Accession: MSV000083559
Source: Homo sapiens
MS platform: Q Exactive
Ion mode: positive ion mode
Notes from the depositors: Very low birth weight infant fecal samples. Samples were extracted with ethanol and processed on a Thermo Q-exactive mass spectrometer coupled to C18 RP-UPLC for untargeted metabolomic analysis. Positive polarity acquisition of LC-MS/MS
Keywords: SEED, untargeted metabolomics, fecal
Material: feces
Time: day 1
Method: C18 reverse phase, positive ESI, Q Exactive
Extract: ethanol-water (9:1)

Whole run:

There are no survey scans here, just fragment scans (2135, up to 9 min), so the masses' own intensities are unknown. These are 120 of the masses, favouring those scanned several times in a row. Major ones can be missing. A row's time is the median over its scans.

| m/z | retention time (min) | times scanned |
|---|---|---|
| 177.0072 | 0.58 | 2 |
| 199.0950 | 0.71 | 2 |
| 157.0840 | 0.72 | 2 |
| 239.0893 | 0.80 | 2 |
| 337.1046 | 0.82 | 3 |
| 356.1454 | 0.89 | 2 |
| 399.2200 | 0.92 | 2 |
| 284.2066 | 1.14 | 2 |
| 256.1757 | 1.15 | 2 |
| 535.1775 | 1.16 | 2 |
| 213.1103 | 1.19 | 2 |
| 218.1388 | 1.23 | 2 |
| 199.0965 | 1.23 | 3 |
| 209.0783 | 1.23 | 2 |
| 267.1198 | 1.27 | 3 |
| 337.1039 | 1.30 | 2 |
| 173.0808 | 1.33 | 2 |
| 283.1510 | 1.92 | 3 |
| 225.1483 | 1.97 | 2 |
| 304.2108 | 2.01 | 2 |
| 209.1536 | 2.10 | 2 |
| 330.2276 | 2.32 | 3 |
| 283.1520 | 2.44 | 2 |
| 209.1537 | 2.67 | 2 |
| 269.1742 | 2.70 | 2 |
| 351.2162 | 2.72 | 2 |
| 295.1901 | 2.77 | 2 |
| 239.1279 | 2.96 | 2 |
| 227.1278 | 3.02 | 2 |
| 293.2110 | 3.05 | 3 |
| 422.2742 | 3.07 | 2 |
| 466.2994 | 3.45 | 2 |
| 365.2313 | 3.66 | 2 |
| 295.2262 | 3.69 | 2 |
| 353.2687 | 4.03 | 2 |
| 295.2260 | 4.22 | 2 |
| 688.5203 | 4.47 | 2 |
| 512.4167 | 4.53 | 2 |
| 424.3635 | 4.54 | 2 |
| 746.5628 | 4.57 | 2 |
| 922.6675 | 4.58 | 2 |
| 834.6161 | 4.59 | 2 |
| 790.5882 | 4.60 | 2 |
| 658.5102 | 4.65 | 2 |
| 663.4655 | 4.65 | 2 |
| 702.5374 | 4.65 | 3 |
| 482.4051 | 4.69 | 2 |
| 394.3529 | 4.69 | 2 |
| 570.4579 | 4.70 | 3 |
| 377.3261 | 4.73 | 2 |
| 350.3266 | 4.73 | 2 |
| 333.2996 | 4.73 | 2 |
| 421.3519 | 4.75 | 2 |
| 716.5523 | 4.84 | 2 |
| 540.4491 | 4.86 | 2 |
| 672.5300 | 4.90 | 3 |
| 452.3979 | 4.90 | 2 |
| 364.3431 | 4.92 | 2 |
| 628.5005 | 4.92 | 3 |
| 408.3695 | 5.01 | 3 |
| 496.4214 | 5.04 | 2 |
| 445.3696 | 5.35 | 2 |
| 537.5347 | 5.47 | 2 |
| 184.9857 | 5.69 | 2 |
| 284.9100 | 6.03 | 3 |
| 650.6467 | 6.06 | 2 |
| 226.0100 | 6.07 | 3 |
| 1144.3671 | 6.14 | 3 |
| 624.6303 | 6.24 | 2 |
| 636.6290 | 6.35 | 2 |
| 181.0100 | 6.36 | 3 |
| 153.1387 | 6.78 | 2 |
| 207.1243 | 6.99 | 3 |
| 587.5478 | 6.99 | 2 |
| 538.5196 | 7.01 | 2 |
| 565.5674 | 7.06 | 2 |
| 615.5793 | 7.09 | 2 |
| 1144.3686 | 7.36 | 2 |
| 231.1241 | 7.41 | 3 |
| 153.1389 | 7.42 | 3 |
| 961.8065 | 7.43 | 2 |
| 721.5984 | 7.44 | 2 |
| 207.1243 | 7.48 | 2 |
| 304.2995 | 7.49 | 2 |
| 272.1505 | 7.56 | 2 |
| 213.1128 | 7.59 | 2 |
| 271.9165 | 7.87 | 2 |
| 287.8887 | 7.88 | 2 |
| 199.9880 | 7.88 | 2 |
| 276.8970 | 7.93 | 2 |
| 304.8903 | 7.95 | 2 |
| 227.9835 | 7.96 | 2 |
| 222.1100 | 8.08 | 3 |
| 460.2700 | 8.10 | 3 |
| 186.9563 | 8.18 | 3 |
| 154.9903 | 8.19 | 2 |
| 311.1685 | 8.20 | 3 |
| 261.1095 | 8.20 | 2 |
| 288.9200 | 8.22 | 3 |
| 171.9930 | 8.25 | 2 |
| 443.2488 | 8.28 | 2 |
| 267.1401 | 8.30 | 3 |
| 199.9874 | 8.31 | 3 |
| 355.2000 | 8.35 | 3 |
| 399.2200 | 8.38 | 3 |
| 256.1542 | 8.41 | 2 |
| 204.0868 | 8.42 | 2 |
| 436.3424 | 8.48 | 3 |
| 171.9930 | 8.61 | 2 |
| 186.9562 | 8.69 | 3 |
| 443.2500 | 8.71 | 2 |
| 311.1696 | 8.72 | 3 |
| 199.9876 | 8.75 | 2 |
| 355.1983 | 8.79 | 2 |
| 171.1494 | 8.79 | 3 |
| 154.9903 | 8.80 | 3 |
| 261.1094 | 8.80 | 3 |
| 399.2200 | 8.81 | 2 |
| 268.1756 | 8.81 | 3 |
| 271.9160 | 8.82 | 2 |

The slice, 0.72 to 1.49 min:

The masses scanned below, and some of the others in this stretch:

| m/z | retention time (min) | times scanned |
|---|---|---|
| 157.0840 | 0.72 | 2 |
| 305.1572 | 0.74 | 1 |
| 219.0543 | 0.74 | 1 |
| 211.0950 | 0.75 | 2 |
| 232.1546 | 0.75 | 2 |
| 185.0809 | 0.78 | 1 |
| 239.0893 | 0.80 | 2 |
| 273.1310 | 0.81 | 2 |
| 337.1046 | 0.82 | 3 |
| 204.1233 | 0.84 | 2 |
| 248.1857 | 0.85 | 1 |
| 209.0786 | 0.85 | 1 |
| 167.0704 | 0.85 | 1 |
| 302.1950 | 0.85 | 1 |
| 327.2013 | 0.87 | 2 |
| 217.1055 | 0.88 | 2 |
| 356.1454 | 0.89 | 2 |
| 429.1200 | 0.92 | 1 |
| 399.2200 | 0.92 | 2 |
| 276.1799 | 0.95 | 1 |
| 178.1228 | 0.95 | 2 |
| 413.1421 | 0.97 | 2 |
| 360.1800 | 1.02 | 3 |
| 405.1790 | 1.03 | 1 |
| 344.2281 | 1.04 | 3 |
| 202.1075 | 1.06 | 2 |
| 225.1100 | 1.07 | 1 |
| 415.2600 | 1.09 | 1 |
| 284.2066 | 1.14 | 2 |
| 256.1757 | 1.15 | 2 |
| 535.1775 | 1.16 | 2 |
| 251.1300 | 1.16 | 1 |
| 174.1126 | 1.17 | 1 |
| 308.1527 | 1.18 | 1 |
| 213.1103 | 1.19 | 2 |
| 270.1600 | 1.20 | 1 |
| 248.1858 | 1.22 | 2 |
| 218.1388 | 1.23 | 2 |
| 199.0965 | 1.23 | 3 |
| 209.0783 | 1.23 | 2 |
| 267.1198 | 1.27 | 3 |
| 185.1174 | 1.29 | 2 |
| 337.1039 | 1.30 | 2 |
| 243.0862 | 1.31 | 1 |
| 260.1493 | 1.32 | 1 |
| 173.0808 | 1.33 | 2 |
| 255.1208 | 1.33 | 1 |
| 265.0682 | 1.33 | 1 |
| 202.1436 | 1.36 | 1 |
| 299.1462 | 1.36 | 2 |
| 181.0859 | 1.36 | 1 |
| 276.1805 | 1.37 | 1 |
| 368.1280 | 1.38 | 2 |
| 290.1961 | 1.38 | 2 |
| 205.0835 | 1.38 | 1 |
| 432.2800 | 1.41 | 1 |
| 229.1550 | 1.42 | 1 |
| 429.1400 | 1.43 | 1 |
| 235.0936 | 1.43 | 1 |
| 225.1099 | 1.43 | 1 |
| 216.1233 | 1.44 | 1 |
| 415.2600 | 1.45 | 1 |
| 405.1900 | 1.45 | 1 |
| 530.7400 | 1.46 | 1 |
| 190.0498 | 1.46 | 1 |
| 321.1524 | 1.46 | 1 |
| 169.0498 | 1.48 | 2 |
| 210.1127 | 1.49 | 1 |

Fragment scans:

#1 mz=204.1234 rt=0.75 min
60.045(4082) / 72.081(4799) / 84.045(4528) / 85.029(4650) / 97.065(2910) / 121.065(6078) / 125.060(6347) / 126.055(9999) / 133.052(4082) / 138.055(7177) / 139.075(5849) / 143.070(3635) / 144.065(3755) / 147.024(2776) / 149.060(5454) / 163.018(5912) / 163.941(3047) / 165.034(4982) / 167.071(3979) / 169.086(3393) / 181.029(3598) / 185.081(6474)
Composition C9H18NO4+; not identified further. This scan alone may not settle the call. Estimated probability 0.91.
Peak assignments:
169.086 C9H13O3+ loss of H2O + NH3
144.065 C6H10NO3+ loss of C3H8O
143.070 C7H11O3+ loss of C2H7NO
139.075 C8H11O2+
138.055 C7H8NO2+
126.055 C6H8NO2+
125.060 C7H9O2+
121.065 C8H9O+
97.065 C6H9O+
85.029 C4H5O2+
84.045 C4H6NO+
72.081 C4H10N+
60.045 C2H6NO+

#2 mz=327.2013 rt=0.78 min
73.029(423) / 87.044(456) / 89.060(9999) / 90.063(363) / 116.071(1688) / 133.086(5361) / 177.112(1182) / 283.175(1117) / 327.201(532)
[M+H]+ of C14H30O8; best candidate, uncertain: heptaethylene glycol, OCCOCCOCCOCCOCCOCCOCCO. Estimated probability 0.58. Likely class: Organooxygen compounds.
Chance of each structure for C14H30O8 [M+H]+:
heptaethylene glycol, OCCOCCOCCOCCOCCOCCOCCO, p=58%
not listed, p=42%
Peak assignments:
327.201 precursor
283.175 C12H27O7+ loss of C2H4O
177.112 C8H17O4+
133.086 C6H13O3+
89.060 C4H9O2+
87.044 C4H7O2+
73.029 C3H5O2+

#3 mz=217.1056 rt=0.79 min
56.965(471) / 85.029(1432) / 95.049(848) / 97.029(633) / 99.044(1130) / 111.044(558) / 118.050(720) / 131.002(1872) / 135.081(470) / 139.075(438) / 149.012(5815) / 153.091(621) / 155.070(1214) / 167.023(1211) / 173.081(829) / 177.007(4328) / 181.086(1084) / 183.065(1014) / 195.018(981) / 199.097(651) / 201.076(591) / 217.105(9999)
Low-mass fragments fit 85.029 C4H5O2+.

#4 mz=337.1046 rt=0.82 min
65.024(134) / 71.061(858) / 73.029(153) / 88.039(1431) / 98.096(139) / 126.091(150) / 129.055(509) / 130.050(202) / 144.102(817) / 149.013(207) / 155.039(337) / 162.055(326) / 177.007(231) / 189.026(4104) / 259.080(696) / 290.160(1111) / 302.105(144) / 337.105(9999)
Ion formula probably C18H18NaO5+. This scan alone may not settle the call.

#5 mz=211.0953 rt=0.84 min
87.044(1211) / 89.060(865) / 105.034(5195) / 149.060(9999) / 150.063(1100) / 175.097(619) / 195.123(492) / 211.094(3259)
Ion formula probably C11H15O4+. The call may need more than this one scan. Estimated probability 0.79.
Chance of each structure for C11H14O4 [M+H]+:
2-(2-Hydroxyethoxy)ethyl benzoate, O=C(OCCOCCO)c1ccccc1, p=44%
not listed, p=56%
Peak assignments:
211.094 precursor
149.060 C9H9O2+ loss of C2H6O2
105.034 C7H5O+
89.060 C4H9O2+
87.044 C4H7O2+

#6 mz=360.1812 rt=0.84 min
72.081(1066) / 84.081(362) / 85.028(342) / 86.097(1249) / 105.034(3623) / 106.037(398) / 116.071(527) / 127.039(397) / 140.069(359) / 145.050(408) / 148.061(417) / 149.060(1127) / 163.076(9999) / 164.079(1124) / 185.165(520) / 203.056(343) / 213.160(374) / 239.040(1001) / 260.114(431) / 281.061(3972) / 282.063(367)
Tentatively Di(propylene glycol) dibenzoate, CC(COCC(C)OC(=O)c1ccccc1)OC(=O)c1ccccc1 or a related isomer (C20H22O5, [M+NH4]+). Estimated probability 0.55. Likely class: Benzene and substituted derivatives.
Chance of each structure for C20H22O5 [M+NH4]+:
Di(propylene glycol) dibenzoate, CC(COCC(C)OC(=O)c1ccccc1)OC(=O)c1ccccc1, p=28%
2-(2-benzoyloxypropoxy)propyl benzoate, CC(COC(=O)c1ccccc1)OCC(C)OC(=O)c1ccccc1, p=13%
3-(3-benzoyloxypropoxy)propyl benzoate, O=C(OCCCOCCCOC(=O)c1ccccc1)c1ccccc1, p=9%
2-(1-benzoyloxypropan-2-yloxy)propyl benzoate, CC(COC(=O)c1ccccc1)OC(C)COC(=O)c1ccccc1, p=8%
not listed, p=42%
Peak assignments:
163.076 C10H11O2+
149.060 C9H9O2+
145.050 C6H9O4+
105.034 C7H5O+

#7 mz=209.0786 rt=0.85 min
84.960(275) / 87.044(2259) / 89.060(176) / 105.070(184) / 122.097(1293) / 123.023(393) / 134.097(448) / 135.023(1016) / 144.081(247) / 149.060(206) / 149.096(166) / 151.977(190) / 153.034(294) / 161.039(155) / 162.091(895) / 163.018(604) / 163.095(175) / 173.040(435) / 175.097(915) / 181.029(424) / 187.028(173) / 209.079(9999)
Ion formula probably C9H14NaO4+.

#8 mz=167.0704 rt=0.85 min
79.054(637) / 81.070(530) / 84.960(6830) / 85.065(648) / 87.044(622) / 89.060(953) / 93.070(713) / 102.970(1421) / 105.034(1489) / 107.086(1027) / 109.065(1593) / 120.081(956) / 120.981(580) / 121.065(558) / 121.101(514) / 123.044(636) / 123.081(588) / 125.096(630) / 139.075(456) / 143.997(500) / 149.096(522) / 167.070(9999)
Mass differences fit C2H2O3 to 93.070. Low-mass fragments fit 107.086 C8H11+, 93.070 C7H9+, 89.060 C4H9O2+, 87.044 C4H7O2+, 81.070 C6H9+, 79.054 C6H7+.

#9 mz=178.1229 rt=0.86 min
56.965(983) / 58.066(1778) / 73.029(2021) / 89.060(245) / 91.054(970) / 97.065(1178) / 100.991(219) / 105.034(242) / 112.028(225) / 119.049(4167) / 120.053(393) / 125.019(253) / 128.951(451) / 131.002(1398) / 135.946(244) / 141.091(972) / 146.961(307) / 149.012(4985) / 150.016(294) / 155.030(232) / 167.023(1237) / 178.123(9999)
Composition C11H16NO+; not identified further. This scan alone may not settle the call.

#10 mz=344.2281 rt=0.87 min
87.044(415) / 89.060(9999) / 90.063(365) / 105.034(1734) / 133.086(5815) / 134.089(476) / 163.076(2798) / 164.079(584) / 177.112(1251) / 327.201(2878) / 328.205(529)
Likely heptaethylene glycol, OCCOCCOCCOCCOCCOCCOCCO (C14H30O8, [M+NH4]+). Estimated probability 0.88. Likely class: Organooxygen compounds.
Chance of each structure for C14H30O8 [M+NH4]+:
heptaethylene glycol, OCCOCCOCCOCCOCCOCCOCCO, p=88%
not listed, p=12%
Peak assignments:
327.201 C14H31O8+ loss of NH3
177.112 C8H17O4+ from *CCOCCOCCOCCO
163.076 C10H11O2+
133.086 C6H13O3+ from *CCOCCOCCO
105.034 C7H5O+
89.060 C4H9O2+ from *CCOCCO
87.044 C4H7O2+

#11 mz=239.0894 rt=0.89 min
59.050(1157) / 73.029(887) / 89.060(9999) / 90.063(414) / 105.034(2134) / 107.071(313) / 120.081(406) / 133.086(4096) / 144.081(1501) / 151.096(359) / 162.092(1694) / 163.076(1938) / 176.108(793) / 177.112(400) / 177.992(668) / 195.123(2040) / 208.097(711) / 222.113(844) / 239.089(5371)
Ion formula probably C10H16NaO5+. This scan alone may not settle the call. Estimated probability 0.77.
Peak assignments:
239.089 precursor
163.076 C10H11O2+
133.086 C6H13O3+
105.034 C7H5O+
89.060 C4H9O2+
73.029 C3H5O2+
59.050 C3H7O+

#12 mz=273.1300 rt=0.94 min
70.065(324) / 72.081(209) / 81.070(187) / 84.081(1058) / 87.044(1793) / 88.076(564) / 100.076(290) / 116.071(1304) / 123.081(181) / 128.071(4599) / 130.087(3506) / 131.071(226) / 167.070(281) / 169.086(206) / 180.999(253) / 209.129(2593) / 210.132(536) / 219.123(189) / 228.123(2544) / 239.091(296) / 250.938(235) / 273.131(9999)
Low-mass fragments fit 87.044 C4H7O2+, 70.065 C4H8N+.

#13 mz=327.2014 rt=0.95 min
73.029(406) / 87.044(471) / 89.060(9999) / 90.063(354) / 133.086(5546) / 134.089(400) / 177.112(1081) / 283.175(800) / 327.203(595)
[M+H]+ of C14H30O8; best candidate, uncertain: heptaethylene glycol, OCCOCCOCCOCCOCCOCCOCCO. Estimated probability 0.59. Likely class: Organooxygen compounds.
Chance of each structure for C14H30O8 [M+H]+:
heptaethylene glycol, OCCOCCOCCOCCOCCOCCOCCO, p=59%
not listed, p=41%
Peak assignments:
327.203 precursor
283.175 C12H27O7+ loss of C2H4O
177.112 C8H17O4+
133.086 C6H13O3+
89.060 C4H9O2+
87.044 C4H7O2+
73.029 C3H5O2+

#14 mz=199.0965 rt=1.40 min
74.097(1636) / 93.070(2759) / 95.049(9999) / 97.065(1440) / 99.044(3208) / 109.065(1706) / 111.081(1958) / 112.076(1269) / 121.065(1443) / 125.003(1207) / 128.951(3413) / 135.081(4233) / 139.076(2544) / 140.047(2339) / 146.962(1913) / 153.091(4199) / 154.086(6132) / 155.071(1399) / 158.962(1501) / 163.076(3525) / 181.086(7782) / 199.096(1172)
Likely formula C10H14O4 ([M+H]+, ion C10H15O4+). Estimated probability 0.91.
Peak assignments:
199.096 precursor
181.086 C10H13O3+ loss of H2O
163.076 C10H11O2+ loss of 2 H2O
155.071 C8H11O3+ loss of C2H4O
153.091 C9H13O2+ loss of CH2O2
140.047 C7H8O3+•
139.076 C8H11O2+ loss of C2H4O2
135.081 C9H11O+ loss of CH2O2 + H2O
121.065 C8H9O+ loss of C2H6O3
111.081 C7H11O+ loss of C3H4O3
109.065 C7H9O+ loss of C3H6O3
99.044 C5H7O2+
97.065 C6H9O+
95.049 C6H7O+
93.070 C7H9+

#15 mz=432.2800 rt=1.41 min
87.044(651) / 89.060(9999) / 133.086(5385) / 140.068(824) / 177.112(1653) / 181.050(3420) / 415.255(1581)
Likely Nonaethylene glycol, OCCOCCOCCOCCOCCOCCOCCOCCOCCO (C18H38O10, [M+NH4]+). Estimated probability 0.85. Likely class: Organooxygen compounds.
Chance of each structure for C18H38O10 [M+NH4]+:
Nonaethylene glycol, OCCOCCOCCOCCOCCOCCOCCOCCOCCO, p=85%
not listed, p=15%
Peak assignments:
415.255 C18H39O10+ loss of NH3
181.050 C9H9O4+
177.112 C8H17O4+ from *CCOCCOCCOCCO
133.086 C6H13O3+ from *CCOCCOCCO
89.060 C4H9O2+ from *CCOCCO
87.044 C4H7O2+

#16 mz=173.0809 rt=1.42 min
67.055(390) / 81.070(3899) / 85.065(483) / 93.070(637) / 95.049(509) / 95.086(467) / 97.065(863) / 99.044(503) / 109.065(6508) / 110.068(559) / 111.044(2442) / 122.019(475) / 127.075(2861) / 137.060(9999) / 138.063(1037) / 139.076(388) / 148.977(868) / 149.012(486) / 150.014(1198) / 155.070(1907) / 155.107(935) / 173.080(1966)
Composition C8H13O4+; not identified further. Estimated probability 1.00.
Peak assignments:
173.080 precursor
155.070 C8H11O3+ loss of H2O
137.060 C8H9O2+ loss of 2 H2O
127.075 C7H11O2+ loss of CH2O2
111.044 C6H7O2+ loss of C2H6O2
109.065 C7H9O+ loss of CH2O2 + H2O
99.044 C5H7O2+ loss of C3H6O2
97.065 C6H9O+ loss of C2H4O3
95.086 C7H11+ loss of CH2O4
95.049 C6H7O+ loss of C2H6O3
93.070 C7H9+ loss of CH4O4
85.065 C5H9O+ loss of C3H4O3
81.070 C6H9+ loss of C2H4O4

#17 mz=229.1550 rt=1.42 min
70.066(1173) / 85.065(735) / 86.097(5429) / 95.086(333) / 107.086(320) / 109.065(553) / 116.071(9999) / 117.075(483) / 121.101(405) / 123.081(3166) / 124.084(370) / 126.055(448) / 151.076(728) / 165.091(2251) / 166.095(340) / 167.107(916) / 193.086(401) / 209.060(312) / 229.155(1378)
Likely formula C11H20N2O3 ([M+H]+, ion C11H21N2O3+). Estimated probability 1.00. Likely class: Carboxylic acids and derivatives.
Chance of each structure for C11H20N2O3 [M+H]+:
H-Ile-Pro-OH, CCC(C)C(N)C(=O)N1CCCC1C(=O)O, p=9%
Leucylproline, CC(C)CC(N)C(=O)N1CCCC1C(=O)O, p=7%
not listed, p=84%
Peak assignments:
229.155 precursor
167.107 C10H15O2+ loss of CH6N2O
165.091 C10H13O2+
151.076 C9H11O2+
126.055 C6H8NO2+
123.081 C8H11O+
121.101 C9H13+
116.071 C5H10NO2+
109.065 C7H9O+
86.097 C5H12N+
85.065 C5H9O+
70.066 C4H8N+

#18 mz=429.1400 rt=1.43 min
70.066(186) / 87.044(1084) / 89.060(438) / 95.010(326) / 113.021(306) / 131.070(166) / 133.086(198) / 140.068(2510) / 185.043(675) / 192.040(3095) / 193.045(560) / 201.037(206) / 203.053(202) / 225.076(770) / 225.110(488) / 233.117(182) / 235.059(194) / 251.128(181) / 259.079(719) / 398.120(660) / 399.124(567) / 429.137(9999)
Low-mass fragments fit 89.060 C4H9O2+, 87.044 C4H7O2+, 70.066 C4H8N+.

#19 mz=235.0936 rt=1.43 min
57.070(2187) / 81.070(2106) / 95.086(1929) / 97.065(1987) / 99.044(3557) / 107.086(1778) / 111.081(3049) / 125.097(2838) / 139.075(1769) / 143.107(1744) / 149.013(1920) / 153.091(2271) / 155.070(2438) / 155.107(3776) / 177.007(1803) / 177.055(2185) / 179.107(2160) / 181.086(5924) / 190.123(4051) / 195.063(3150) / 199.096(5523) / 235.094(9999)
Low-mass fragments fit 125.097 C8H13O+, 107.086 C8H11+, 95.086 C7H11+, 81.070 C6H9+, 57.070 C4H9+.

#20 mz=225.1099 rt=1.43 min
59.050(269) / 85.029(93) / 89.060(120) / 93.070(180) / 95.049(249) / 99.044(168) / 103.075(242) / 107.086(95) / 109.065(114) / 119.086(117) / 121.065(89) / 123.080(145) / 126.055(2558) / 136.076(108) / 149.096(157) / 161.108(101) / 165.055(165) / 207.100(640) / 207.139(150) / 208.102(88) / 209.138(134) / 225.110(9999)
Ion formula probably C10H18NaO4+. This scan alone may not settle the call.

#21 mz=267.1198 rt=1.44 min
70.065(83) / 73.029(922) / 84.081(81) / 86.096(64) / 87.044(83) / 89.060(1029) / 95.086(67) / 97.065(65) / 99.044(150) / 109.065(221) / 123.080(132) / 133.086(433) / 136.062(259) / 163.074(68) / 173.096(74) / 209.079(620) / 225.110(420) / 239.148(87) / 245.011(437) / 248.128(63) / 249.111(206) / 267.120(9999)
Ion formula probably C12H20NaO5+. This scan alone may not settle the call. Estimated probability 0.75.
Peak assignments:
267.120 precursor
249.111 C12H18NaO4+ loss of H2O
225.110 C10H18NaO4+ loss of C2H2O
209.079 C9H14NaO4+ loss of C3H6O
173.096 C12H13O+
163.074 C10H11O2+
133.086 C6H13O3+
123.080 C8H11O+
109.065 C7H9O+
99.044 C5H7O2+
97.065 C6H9O+
95.086 C7H11+
89.060 C4H9O2+
87.044 C4H7O2+
73.029 C3H5O2+

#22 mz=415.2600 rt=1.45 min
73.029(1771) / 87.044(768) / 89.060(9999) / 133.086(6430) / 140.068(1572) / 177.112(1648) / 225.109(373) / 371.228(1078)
Low-mass fragments fit 89.060 C4H9O2+, 87.044 C4H7O2+, 73.029 C3H5O2+. Often a marker: 89.060 (polyethylene glycol unit); isomers are possible.

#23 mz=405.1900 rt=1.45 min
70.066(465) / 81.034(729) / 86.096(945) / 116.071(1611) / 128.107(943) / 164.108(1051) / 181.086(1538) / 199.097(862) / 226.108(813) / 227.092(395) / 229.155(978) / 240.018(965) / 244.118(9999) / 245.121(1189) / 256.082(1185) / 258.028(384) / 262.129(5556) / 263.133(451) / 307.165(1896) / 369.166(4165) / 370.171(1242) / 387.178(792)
Likely formula C17H28N2O9 ([M+H]+, ion C17H29N2O9+). Estimated probability 0.90. Likely class: Carboxylic acids and derivatives.
Peak assignments:
387.178 C17H27N2O8+ loss of H2O
369.166 C17H25N2O7+ loss of 2 H2O
307.165 C16H23N2O4+
262.129 C11H20NO6+
256.082 C11H14NO6+
244.118 C11H18NO5+
229.155 C11H21N2O3+
226.108 C11H16NO4+
199.097 C10H15O4+
181.086 C10H13O3+
164.108 C10H14NO+
128.107 C7H14NO+
116.071 C5H10NO2+
86.096 C5H12N+
81.034 C5H5O+
70.066 C4H8N+

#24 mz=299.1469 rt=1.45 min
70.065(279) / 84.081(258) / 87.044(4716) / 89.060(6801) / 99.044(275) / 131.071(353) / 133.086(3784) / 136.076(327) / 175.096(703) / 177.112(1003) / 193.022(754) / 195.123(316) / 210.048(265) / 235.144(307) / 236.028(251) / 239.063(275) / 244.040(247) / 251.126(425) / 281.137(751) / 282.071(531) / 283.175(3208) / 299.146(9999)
Likely formula C13H24O6 ([M+Na]+, ion C13H24NaO6+). This scan alone may not settle the call. Estimated probability 0.84.
Peak assignments:
299.146 precursor
281.137 C13H22NaO5+ loss of H2O
251.126 C12H20NaO4+ loss of CH4O2
195.123 C8H19O5+
177.112 C8H17O4+
175.096 C8H15O4+
133.086 C6H13O3+
131.071 C6H11O3+
99.044 C5H7O2+
89.060 C4H9O2+
87.044 C4H7O2+

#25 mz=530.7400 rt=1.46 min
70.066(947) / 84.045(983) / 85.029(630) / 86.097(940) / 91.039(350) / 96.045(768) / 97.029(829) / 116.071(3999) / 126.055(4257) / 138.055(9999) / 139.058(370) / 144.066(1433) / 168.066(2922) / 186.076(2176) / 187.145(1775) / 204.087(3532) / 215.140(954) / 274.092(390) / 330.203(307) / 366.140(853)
Low-mass fragments fit 144.066 C6H10NO3+, 116.071 C5H10NO2+, 86.097 C5H12N+, 85.029 C4H5O2+, 84.045 C4H6NO+, 70.066 C4H8N+.

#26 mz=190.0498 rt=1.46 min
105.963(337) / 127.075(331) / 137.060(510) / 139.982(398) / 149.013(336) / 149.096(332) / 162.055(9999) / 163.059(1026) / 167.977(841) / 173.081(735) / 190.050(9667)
Likely formula C10H7NO3 ([M+H]+, ion C10H8NO3+). This scan alone may not settle the call. Estimated probability 0.87.
Chance of each structure for C10H7NO3 [M+H]+:
Kynurenic acid, O=C(O)c1cc(=O)c2ccccc2[nH]1, p=29%
(8-hydroxyquinolin-2-yl) formate, O=COc1ccc2cccc(O)c2n1, p=12%
(4-oxo-1H-quinolin-2-yl) formate, O=COc1cc(=O)c2ccccc2[nH]1, p=4%
not listed, p=55%
Peak assignments:
190.050 precursor
162.055 C9H8NO2+ loss of CO

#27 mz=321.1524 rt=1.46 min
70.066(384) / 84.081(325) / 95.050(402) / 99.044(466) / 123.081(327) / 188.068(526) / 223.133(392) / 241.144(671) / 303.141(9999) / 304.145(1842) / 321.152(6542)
Ranked ion formulas (unconfirmed): C13H22N4NaO4+ 0.11. Mass differences fit H2O to 303.141.

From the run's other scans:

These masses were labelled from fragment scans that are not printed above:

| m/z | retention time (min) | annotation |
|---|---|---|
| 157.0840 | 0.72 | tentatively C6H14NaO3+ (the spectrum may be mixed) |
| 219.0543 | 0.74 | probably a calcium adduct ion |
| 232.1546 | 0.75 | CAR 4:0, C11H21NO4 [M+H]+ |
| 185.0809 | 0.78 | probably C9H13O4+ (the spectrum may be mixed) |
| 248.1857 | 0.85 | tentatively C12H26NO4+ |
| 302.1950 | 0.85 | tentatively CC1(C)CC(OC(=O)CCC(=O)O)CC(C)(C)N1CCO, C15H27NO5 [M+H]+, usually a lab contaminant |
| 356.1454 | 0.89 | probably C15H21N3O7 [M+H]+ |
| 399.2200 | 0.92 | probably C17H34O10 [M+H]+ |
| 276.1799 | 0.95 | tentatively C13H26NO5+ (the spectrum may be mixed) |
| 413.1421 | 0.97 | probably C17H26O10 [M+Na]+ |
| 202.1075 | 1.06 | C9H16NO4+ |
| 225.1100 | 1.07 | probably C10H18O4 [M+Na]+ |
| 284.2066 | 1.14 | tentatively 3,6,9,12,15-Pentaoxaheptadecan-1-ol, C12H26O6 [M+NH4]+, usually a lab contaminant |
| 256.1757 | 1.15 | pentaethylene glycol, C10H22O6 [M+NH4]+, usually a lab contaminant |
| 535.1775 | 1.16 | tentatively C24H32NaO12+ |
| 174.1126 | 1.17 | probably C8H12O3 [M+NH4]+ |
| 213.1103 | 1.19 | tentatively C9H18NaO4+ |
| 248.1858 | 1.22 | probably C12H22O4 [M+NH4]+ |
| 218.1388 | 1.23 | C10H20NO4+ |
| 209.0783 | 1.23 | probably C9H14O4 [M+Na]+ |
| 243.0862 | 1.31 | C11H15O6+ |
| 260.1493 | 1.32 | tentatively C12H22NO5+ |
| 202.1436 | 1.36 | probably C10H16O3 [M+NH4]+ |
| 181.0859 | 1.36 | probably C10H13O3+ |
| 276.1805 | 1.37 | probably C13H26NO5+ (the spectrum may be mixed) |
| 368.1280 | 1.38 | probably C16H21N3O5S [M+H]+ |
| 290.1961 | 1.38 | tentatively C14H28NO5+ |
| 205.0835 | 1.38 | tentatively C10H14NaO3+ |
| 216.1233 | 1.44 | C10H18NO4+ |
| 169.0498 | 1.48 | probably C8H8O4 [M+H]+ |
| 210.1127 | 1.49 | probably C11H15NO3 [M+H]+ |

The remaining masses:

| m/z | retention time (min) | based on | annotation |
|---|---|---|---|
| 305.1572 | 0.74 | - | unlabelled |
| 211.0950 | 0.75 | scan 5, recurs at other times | tentatively C11H15O4+ (perhaps background, or a peak's tail) |
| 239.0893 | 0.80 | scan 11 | tentatively C10H16NaO5+ |
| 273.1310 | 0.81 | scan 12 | unlabelled |
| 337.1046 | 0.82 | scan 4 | tentatively C18H18NaO5+ |
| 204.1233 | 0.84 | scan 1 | probably C9H18NO4+ |
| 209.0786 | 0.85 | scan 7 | tentatively C9H14NaO4+ |
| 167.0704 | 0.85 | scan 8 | unlabelled |
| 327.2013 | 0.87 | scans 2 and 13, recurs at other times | tentatively heptaethylene glycol, C14H30O8 [M+H]+, usually a lab contaminant (perhaps background, or a peak's tail) |
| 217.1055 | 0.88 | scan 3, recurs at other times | unlabelled (perhaps background, or a peak's tail) |
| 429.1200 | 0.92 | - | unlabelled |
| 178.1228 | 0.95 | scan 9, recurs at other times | probably C11H16NO+ (perhaps background, or a peak's tail) |
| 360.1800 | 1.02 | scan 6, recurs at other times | tentatively Di(propylene glycol) dibenzoate or an isomer, C20H22O5 [M+NH4]+, usually a lab contaminant (perhaps background, or a peak's tail) |
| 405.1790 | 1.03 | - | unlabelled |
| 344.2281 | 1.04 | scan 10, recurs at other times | likely heptaethylene glycol, C14H30O8 [M+NH4]+, usually a lab contaminant (perhaps background, or a peak's tail) |
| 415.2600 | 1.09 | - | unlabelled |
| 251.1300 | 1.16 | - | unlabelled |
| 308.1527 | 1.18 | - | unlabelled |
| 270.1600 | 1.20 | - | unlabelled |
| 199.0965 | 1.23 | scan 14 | probably C10H14O4 [M+H]+ |
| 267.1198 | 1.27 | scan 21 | tentatively C12H20NaO5+ |
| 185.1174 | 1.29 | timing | probably [M+H]+ of the molecule that gives 202.1436 (C10H16O3) |
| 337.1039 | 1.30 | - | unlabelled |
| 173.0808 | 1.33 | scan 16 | C8H13O4+ |
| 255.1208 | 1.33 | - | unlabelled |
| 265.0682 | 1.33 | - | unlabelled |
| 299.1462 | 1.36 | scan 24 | probably C13H24O6 [M+Na]+ |
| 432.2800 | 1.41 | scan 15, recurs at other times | likely Nonaethylene glycol, C18H38O10 [M+NH4]+, usually a lab contaminant (perhaps background, or a peak's tail) |
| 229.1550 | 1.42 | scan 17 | probably C11H20N2O3 [M+H]+ |
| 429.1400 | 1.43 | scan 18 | unlabelled |
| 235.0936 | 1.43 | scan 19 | unlabelled |
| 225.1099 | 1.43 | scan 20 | tentatively C10H18NaO4+ |
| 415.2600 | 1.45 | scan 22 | unlabelled |
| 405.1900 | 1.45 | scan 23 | probably C17H28N2O9 [M+H]+ |
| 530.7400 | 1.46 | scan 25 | unlabelled |
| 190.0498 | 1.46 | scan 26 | probably C10H7NO3 [M+H]+ |
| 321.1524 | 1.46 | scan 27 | unlabelled |

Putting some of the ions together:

- At 1.36 min, 2 masses probably come from one molecule, C10H16O3: 202.1436 [M+NH4]+ and 185.1174 [M+H]+.